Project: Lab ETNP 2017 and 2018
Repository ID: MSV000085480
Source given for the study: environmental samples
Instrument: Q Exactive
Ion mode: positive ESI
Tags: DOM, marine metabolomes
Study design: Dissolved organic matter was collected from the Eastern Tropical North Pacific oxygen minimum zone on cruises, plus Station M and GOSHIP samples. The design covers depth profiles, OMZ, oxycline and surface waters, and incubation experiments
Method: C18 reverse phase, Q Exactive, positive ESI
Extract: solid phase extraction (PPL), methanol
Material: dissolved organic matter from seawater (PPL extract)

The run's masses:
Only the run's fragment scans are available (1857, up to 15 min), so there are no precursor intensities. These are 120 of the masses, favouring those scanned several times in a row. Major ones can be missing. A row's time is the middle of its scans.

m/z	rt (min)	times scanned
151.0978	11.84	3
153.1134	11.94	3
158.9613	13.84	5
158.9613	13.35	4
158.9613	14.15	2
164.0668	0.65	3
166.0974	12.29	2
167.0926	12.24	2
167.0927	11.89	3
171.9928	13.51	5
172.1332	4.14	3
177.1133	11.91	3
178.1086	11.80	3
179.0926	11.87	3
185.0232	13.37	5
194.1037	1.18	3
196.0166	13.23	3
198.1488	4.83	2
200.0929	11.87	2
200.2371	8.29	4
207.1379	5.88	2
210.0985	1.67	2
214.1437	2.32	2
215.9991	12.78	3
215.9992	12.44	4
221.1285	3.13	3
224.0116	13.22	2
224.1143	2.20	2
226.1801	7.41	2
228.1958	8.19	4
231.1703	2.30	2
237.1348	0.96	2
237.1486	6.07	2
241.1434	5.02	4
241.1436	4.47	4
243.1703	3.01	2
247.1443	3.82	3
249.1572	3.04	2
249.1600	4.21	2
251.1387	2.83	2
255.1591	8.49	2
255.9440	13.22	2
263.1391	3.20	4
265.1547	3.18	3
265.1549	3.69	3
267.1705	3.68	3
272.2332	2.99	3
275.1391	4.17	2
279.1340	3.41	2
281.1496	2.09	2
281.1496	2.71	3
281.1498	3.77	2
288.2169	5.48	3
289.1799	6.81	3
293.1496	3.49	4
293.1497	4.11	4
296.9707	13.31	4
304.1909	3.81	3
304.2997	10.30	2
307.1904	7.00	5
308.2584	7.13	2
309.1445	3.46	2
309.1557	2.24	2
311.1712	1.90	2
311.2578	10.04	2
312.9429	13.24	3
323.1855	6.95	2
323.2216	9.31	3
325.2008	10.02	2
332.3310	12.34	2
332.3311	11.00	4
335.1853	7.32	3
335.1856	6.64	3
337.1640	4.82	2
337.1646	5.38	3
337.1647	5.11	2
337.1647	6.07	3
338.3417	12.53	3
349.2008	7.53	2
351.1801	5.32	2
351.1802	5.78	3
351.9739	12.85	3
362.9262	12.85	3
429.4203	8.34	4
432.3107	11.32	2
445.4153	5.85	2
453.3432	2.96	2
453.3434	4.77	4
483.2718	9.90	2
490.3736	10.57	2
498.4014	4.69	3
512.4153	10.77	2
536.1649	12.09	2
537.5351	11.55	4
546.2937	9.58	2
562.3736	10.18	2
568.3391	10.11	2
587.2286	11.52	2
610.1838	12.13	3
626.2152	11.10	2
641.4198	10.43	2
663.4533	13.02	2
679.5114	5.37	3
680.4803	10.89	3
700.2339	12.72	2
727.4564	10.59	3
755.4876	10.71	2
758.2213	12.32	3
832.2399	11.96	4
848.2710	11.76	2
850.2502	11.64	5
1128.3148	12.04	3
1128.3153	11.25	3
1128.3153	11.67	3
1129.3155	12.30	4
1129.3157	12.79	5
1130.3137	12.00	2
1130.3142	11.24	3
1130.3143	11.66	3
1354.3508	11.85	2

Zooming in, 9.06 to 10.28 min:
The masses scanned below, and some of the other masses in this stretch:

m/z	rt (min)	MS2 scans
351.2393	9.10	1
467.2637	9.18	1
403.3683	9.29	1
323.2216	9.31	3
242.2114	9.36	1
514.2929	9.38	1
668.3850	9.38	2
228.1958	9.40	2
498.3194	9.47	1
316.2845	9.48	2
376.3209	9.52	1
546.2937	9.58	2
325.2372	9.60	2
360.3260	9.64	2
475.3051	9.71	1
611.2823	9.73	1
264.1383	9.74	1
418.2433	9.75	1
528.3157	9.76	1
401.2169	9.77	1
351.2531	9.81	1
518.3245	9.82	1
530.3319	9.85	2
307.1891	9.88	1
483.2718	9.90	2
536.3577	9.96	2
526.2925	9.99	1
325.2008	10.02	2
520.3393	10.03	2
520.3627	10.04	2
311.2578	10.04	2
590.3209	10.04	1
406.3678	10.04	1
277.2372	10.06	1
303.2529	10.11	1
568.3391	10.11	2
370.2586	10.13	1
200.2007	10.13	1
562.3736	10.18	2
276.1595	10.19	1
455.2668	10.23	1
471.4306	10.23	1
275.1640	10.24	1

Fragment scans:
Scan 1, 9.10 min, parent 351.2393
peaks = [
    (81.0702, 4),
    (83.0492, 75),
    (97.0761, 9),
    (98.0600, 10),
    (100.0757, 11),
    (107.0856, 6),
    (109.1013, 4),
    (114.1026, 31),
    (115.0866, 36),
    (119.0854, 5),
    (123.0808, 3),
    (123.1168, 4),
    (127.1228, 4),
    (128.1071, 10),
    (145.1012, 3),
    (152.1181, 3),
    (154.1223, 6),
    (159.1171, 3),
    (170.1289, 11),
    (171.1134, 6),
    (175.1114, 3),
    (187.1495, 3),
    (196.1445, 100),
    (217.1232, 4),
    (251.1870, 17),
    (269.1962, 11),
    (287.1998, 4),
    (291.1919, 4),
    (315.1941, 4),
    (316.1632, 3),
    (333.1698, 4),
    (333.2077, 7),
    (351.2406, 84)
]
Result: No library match. Tentative formulas, best first: C18H31N4O3+, score 0.22. By mass alone: 170.1289 C8H16N3O+, 154.1223 C9H16NO+, 128.1071 C7H14NO+, 115.0866 C5H11N2O+, 114.1026 C5H12N3+, 107.0856 C8H11+, 100.0757 C5H10NO+, 98.0600 C5H8NO+, 97.0761 C5H9N2+, 83.0492 C5H7O+.

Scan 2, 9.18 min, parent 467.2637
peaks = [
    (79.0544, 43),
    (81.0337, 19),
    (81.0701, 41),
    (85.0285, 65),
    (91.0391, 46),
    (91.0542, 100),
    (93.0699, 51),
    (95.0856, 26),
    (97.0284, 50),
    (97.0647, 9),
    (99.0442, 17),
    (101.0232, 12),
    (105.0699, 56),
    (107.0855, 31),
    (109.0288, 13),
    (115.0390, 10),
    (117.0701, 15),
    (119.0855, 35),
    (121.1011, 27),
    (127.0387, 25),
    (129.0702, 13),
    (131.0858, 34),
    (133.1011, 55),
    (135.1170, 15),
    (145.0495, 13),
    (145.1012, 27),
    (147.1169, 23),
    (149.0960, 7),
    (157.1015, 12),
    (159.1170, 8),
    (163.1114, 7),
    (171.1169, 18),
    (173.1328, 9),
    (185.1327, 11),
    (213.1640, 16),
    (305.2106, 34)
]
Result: Likely the lipid MGMG 16:4 (C25H40O9, [M+H-H2O]+). Confidence 0.77.
Peaks: m/z 305.2106 C19H29O3+; m/z 213.1640 C16H21+; m/z 185.1327 C14H17+; m/z 173.1328 C13H17+; m/z 171.1169 C13H15+; m/z 163.1114 C11H15O+; m/z 159.1170 C12H15+; m/z 157.1015 C12H13+; m/z 149.0960 C10H13O+; m/z 147.1169 C11H15+; m/z 145.1012 C11H13+; m/z 145.0495 C6H9O4+; m/z 135.1170 C10H15+; m/z 133.1011 C10H13+; m/z 131.0858 C10H11+; m/z 129.0702 C10H9+; m/z 127.0387 C6H7O3+; m/z 121.1011 C9H13+; m/z 119.0855 C9H11+; m/z 117.0701 C9H9+; m/z 115.0390 C5H7O3+; m/z 109.0288 C6H5O2+; m/z 107.0855 C8H11+; m/z 105.0699 C8H9+; m/z 101.0232 C4H5O3+; m/z 99.0442 C5H7O2+; m/z 97.0647 C6H9O+; m/z 97.0284 C5H5O2+; m/z 95.0856 C7H11+; m/z 93.0699 C7H9+; m/z 91.0542 C7H7+; m/z 91.0391 C3H7O3+; m/z 85.0285 C4H5O2+; m/z 81.0701 C6H9+; m/z 81.0337 C5H5O+; m/z 79.0544 C6H7+

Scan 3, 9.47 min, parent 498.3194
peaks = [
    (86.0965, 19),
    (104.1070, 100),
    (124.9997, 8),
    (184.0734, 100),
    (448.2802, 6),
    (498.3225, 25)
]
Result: Tentatively the lipid LPC 15:0;O (C23H48NO8P, [M+H]+). Confidence 0.88.
Peaks: m/z 498.3225 C23H49NO8P+ precursor; m/z 184.0734 C5H15NO4P+; m/z 124.9997 C2H6O4P+; m/z 104.1070 C5H14NO+; m/z 86.0965 C5H12N+

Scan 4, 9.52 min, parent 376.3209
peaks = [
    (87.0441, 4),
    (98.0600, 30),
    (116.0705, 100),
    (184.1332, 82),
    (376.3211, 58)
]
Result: C24H42NO2+; most likely C24H41NO2 as [M+H]+. No structure assigned. Confidence 0.74.
Peaks: m/z 376.3211 C24H42NO2+ precursor; m/z 184.1332 C10H18NO2+; m/z 116.0705 C5H10NO2+; m/z 98.0600 C5H8NO+; m/z 87.0441 C4H7O2+

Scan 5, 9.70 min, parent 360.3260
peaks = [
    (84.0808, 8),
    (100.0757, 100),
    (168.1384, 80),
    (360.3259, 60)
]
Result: Ion formula C24H42NO+; adduct and structure open. Confidence 0.94. Class: Prenol lipids.
Peaks: m/z 360.3259 C24H42NO+ precursor; m/z 168.1384 C10H18NO+; m/z 100.0757 C5H10NO+; m/z 84.0808 C5H10N+

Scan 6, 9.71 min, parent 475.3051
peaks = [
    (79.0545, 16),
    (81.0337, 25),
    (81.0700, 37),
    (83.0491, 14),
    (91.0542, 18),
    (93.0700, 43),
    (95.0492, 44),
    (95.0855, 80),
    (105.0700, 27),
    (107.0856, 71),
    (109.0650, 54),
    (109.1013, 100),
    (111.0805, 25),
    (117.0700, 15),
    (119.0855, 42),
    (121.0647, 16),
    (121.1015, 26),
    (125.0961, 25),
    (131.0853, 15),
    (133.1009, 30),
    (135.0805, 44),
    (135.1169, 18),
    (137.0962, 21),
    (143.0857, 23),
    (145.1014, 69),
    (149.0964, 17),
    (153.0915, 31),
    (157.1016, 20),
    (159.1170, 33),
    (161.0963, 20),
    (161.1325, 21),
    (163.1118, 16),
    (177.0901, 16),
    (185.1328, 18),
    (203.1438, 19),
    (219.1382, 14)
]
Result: Ion formula C28H43O6+; adduct and structure open. Confidence 1.00.
Peaks: m/z 219.1382 C14H19O2+; m/z 203.1438 C14H19O+; m/z 185.1328 C14H17+; m/z 177.0901 C11H13O2+; m/z 163.1118 C11H15O+; m/z 161.1325 C12H17+; m/z 161.0963 C11H13O+; m/z 159.1170 C12H15+; m/z 157.1016 C12H13+; m/z 153.0915 C9H13O2+; m/z 149.0964 C10H13O+; m/z 145.1014 C11H13+; m/z 143.0857 C11H11+; m/z 137.0962 C9H13O+; m/z 135.1169 C10H15+; m/z 135.0805 C9H11O+; m/z 133.1009 C10H13+; m/z 131.0853 C10H11+; m/z 125.0961 C8H13O+; m/z 121.1015 C9H13+; m/z 121.0647 C8H9O+; m/z 119.0855 C9H11+; m/z 117.0700 C9H9+; m/z 111.0805 C7H11O+; m/z 109.1013 C8H13+; m/z 109.0650 C7H9O+; m/z 107.0856 C8H11+; m/z 105.0700 C8H9+; m/z 95.0855 C7H11+; m/z 95.0492 C6H7O+; m/z 93.0700 C7H9+; m/z 91.0542 C7H7+; m/z 83.0491 C5H7O+; m/z 81.0700 C6H9+; m/z 81.0337 C5H5O+; m/z 79.0545 C6H7+
Structure candidates for C28H42O6 [M+H]+, most likely first: Ambruticin, CCC1OC(C(C)=CC(C)C=CC2C(C)C2C=CC2OC(CC(=O)O)CC(O)C2O)CC=C1C, p=34%; not listed, p=66%

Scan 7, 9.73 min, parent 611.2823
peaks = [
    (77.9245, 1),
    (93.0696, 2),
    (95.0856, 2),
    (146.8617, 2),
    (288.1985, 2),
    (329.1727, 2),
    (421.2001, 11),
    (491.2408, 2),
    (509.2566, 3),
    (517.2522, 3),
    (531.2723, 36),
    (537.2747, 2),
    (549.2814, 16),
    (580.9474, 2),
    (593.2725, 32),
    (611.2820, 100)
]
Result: C32H44NaO10+; most likely C32H44O10 as [M+Na]+. No structure assigned. Confidence 0.98. Class: Macrolides and analogues.
Peaks: m/z 611.2820 C32H44NaO10+ precursor; m/z 593.2725 C32H42NaO9+ (H2O lost); m/z 549.2814 C31H42NaO7+ (CH2O3 lost); m/z 531.2723 C31H40NaO6+ (CH4O4 lost); m/z 491.2408 C28H36NaO6+; m/z 421.2001 C26H29O5+; m/z 329.1727 C18H26NaO4+; m/z 95.0856 C7H11+; m/z 93.0696 C7H9+

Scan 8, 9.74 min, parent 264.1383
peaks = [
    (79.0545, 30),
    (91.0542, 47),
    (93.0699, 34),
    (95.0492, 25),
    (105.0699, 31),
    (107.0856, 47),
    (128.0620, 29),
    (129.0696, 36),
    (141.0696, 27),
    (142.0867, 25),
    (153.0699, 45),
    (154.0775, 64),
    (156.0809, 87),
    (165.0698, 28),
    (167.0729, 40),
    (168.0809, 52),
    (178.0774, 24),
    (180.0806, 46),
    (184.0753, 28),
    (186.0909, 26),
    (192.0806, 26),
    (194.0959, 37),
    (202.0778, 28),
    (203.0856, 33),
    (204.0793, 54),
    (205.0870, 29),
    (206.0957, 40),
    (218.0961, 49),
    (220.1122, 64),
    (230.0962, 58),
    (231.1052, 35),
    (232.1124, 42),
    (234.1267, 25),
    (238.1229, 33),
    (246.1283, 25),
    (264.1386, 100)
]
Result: Level 4: C18H17NO | [M+H]+.
Peaks: m/z 264.1386 C18H18NO+ precursor; m/z 246.1283 C18H16N+ (H2O lost); m/z 238.1229 C16H16NO+ (C2H2 lost); m/z 232.1124 C17H14N+ (CH4O lost); m/z 231.1052 C17H13N+•; m/z 230.0962 C17H12N+; m/z 220.1122 C16H14N+ (C2H4O lost); m/z 218.0961 C16H12N+ (C2H6O lost); m/z 206.0957 C15H12N+ (C3H6O lost); m/z 203.0856 C16H11+ (C2H7NO lost); m/z 202.0778 C16H10+•; m/z 194.0959 C14H12N+ (C4H6O lost); m/z 192.0806 C14H10N+ (C4H8O lost); m/z 186.0909 C12H12NO+ (C6H6 lost); m/z 184.0753 C12H10NO+ (C6H8 lost); m/z 180.0806 C13H10N+ (C5H8O lost); m/z 178.0774 C14H10+•; m/z 168.0809 C12H10N+ (C6H8O lost); m/z 167.0729 C12H9N+•; m/z 165.0698 C13H9+ (C5H9NO lost); m/z 156.0809 C11H10N+; m/z 154.0775 C12H10+•; m/z 153.0699 C12H9+; m/z 141.0696 C11H9+; m/z 129.0696 C10H9+; m/z 128.0620 C10H8+•; m/z 107.0856 C8H11+; m/z 105.0699 C8H9+; m/z 95.0492 C6H7O+; m/z 93.0699 C7H9+; m/z 91.0542 C7H7+; m/z 79.0545 C6H7+

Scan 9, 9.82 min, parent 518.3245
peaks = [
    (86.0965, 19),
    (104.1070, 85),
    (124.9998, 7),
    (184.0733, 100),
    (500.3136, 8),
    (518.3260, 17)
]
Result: LPC 18:3, C26H48NO7P, [M+H]+; lysophosphatidylcholine by its class-specific fragments. Double-bond position and branching are not determined.
Peaks: m/z 518.3260 C26H49NO7P+ precursor; m/z 500.3136 C26H47NO6P+ (H2O lost); m/z 184.0733 C5H15NO4P+; m/z 124.9998 C2H6O4P+; m/z 104.1070 C5H14NO+; m/z 86.0965 C5H12N+

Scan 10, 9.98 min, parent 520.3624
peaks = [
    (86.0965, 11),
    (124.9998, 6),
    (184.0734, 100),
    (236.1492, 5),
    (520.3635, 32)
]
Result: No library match. Tentative formulas, best first: C30H50NO6+, score 0.60. Under C30H50NO6+: peaks explained: 236.1492 C10H22NO5+, 86.0965 C5H12N+.

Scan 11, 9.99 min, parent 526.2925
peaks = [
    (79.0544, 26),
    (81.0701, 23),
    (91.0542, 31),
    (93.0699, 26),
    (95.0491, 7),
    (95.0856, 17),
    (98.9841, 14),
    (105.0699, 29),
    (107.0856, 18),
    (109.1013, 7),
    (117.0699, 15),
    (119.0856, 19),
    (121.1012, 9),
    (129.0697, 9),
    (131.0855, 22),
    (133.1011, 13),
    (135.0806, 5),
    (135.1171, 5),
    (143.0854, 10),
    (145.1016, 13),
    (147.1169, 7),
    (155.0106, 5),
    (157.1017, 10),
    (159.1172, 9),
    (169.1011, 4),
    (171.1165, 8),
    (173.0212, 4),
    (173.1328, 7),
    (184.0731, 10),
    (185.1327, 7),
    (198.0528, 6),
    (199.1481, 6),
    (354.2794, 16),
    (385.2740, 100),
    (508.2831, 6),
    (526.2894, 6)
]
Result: Ion formula C27H45NO7P+; adduct and structure open. Confidence 0.99.
Peaks: m/z 526.2894 C27H45NO7P+ precursor; m/z 508.2831 C27H43NO6P+ (H2O lost); m/z 385.2740 C25H37O3+; m/z 354.2794 C24H36NO+; m/z 199.1481 C15H19+; m/z 198.0528 C5H13NO5P+; m/z 185.1327 C14H17+; m/z 184.0731 C5H15NO4P+; m/z 173.1328 C13H17+; m/z 173.0212 C3H10O6P+; m/z 171.1165 C13H15+; m/z 169.1011 C13H13+; m/z 159.1172 C12H15+; m/z 157.1017 C12H13+; m/z 155.0106 C3H8O5P+; m/z 147.1169 C11H15+; m/z 145.1016 C11H13+; m/z 143.0854 C11H11+; m/z 135.1171 C10H15+; m/z 135.0806 C9H11O+; m/z 133.1011 C10H13+; m/z 131.0855 C10H11+; m/z 129.0697 C10H9+; m/z 121.1012 C9H13+; m/z 119.0856 C9H11+; m/z 117.0699 C9H9+; m/z 109.1013 C8H13+; m/z 107.0856 C8H11+; m/z 105.0699 C8H9+; m/z 98.9841 H4O4P+; m/z 95.0856 C7H11+; m/z 95.0491 C6H7O+; m/z 93.0699 C7H9+; m/z 91.0542 C7H7+; m/z 81.0701 C6H9+; m/z 79.0544 C6H7+

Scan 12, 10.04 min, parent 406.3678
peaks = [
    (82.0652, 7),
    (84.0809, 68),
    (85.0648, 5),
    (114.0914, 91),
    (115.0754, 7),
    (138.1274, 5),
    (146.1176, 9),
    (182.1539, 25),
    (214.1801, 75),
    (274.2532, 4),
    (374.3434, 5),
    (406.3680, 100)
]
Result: Tentative composition C26H48NO2+. Confidence 0.73.
Peaks: m/z 406.3680 C26H48NO2+ precursor; m/z 274.2532 C19H32N+; m/z 214.1801 C12H24NO2+; m/z 182.1539 C11H20NO+; m/z 146.1176 C7H16NO2+; m/z 138.1274 C9H16N+; m/z 115.0754 C6H11O2+; m/z 114.0914 C6H12NO+; m/z 85.0648 C5H9O+; m/z 84.0809 C5H10N+; m/z 82.0652 C5H8N+

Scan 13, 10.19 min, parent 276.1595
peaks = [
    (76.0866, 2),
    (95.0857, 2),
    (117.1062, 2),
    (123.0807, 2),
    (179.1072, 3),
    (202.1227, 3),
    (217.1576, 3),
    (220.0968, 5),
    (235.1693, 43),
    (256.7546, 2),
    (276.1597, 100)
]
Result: Ion formula C16H22NO3+; adduct and structure open. Another ion of the same compound would help confirm this.

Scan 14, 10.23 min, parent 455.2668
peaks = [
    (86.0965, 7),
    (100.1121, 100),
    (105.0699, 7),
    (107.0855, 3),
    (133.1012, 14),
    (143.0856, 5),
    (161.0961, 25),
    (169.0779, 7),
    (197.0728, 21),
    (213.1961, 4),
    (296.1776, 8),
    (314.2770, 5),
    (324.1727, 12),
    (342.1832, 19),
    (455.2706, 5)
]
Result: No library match. No formula scored well. By mass alone: 143.0856 C11H11+, 133.1012 C10H13+, 105.0699 C8H9+, 100.1121 C6H14N+, 86.0965 C5H12N+.

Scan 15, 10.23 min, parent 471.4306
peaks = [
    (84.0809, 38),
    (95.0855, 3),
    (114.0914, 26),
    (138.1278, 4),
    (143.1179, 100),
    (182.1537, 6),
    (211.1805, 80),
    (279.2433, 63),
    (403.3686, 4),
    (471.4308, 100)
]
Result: C31H55N2O+; most likely C31H54N2O as [M+H]+. No structure assigned. Confidence 0.95.
Peaks: m/z 471.4308 C31H55N2O+ precursor; m/z 403.3686 C26H47N2O+ (C5H8 lost); m/z 279.2433 C17H31N2O+; m/z 211.1805 C12H23N2O+; m/z 182.1537 C11H20NO+; m/z 143.1179 C7H15N2O+; m/z 138.1278 C9H16N+; m/z 114.0914 C6H12NO+; m/z 84.0809 C5H10N+

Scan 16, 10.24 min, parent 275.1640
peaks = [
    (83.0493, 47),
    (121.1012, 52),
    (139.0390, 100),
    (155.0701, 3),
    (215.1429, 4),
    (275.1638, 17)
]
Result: Ion formula C17H23O3+; adduct and structure open. Confidence 0.99.
Peaks: m/z 275.1638 C17H23O3+ precursor; m/z 215.1429 C15H19O+ (C2H4O2 lost); m/z 139.0390 C7H7O3+; m/z 121.1012 C9H13+; m/z 83.0493 C5H7O+

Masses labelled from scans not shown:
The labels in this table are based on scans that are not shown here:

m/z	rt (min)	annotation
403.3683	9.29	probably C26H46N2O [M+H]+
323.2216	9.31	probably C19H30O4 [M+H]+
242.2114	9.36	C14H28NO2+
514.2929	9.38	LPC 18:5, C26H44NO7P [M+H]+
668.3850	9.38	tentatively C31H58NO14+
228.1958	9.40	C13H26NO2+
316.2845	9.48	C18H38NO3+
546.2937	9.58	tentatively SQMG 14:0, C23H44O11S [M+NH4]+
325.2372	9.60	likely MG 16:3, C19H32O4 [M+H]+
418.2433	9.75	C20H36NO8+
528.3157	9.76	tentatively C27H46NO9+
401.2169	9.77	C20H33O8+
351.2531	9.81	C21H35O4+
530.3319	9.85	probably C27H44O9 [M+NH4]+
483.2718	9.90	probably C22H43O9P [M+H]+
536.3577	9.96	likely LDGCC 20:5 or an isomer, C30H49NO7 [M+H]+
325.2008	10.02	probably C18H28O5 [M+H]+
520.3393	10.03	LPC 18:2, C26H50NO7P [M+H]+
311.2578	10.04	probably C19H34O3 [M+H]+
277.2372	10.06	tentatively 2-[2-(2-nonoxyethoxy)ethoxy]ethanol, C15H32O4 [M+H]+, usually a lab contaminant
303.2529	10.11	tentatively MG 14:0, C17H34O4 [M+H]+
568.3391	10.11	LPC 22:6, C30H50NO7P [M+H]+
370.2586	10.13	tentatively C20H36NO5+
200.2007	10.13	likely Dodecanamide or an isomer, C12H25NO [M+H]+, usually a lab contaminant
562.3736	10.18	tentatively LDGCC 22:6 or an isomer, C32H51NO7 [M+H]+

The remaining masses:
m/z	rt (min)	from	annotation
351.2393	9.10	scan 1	unlabelled
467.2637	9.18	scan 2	likely MGMG 16:4, C25H40O9 [M+H-H2O]+
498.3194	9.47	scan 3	tentatively LPC 15:0;O, C23H48NO8P [M+H]+
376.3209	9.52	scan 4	probably C24H41NO2 [M+H]+
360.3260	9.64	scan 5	C24H42NO+
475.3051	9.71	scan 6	C28H43O6+
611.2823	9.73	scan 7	probably C32H44O10 [M+Na]+
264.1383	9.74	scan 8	probably C18H17NO [M+H]+
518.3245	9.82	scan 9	LPC 18:3, C26H48NO7P [M+H]+
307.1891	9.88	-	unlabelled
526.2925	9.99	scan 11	C27H45NO7P+
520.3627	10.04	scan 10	unlabelled
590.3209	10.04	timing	probably [M+Na]+ of the molecule that gives 568.3391 (LPC 22:6)
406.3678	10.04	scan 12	tentatively C26H48NO2+
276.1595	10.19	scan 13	probably C16H22NO3+
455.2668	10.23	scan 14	unlabelled
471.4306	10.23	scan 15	probably C31H54N2O [M+H]+
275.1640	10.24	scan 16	C17H23O3+

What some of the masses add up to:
- At 10.11 min, 2 masses probably come from one molecule, LPC 22:6 (C30H50NO7P): 568.3391 [M+H]+ and 590.3209 [M+Na]+.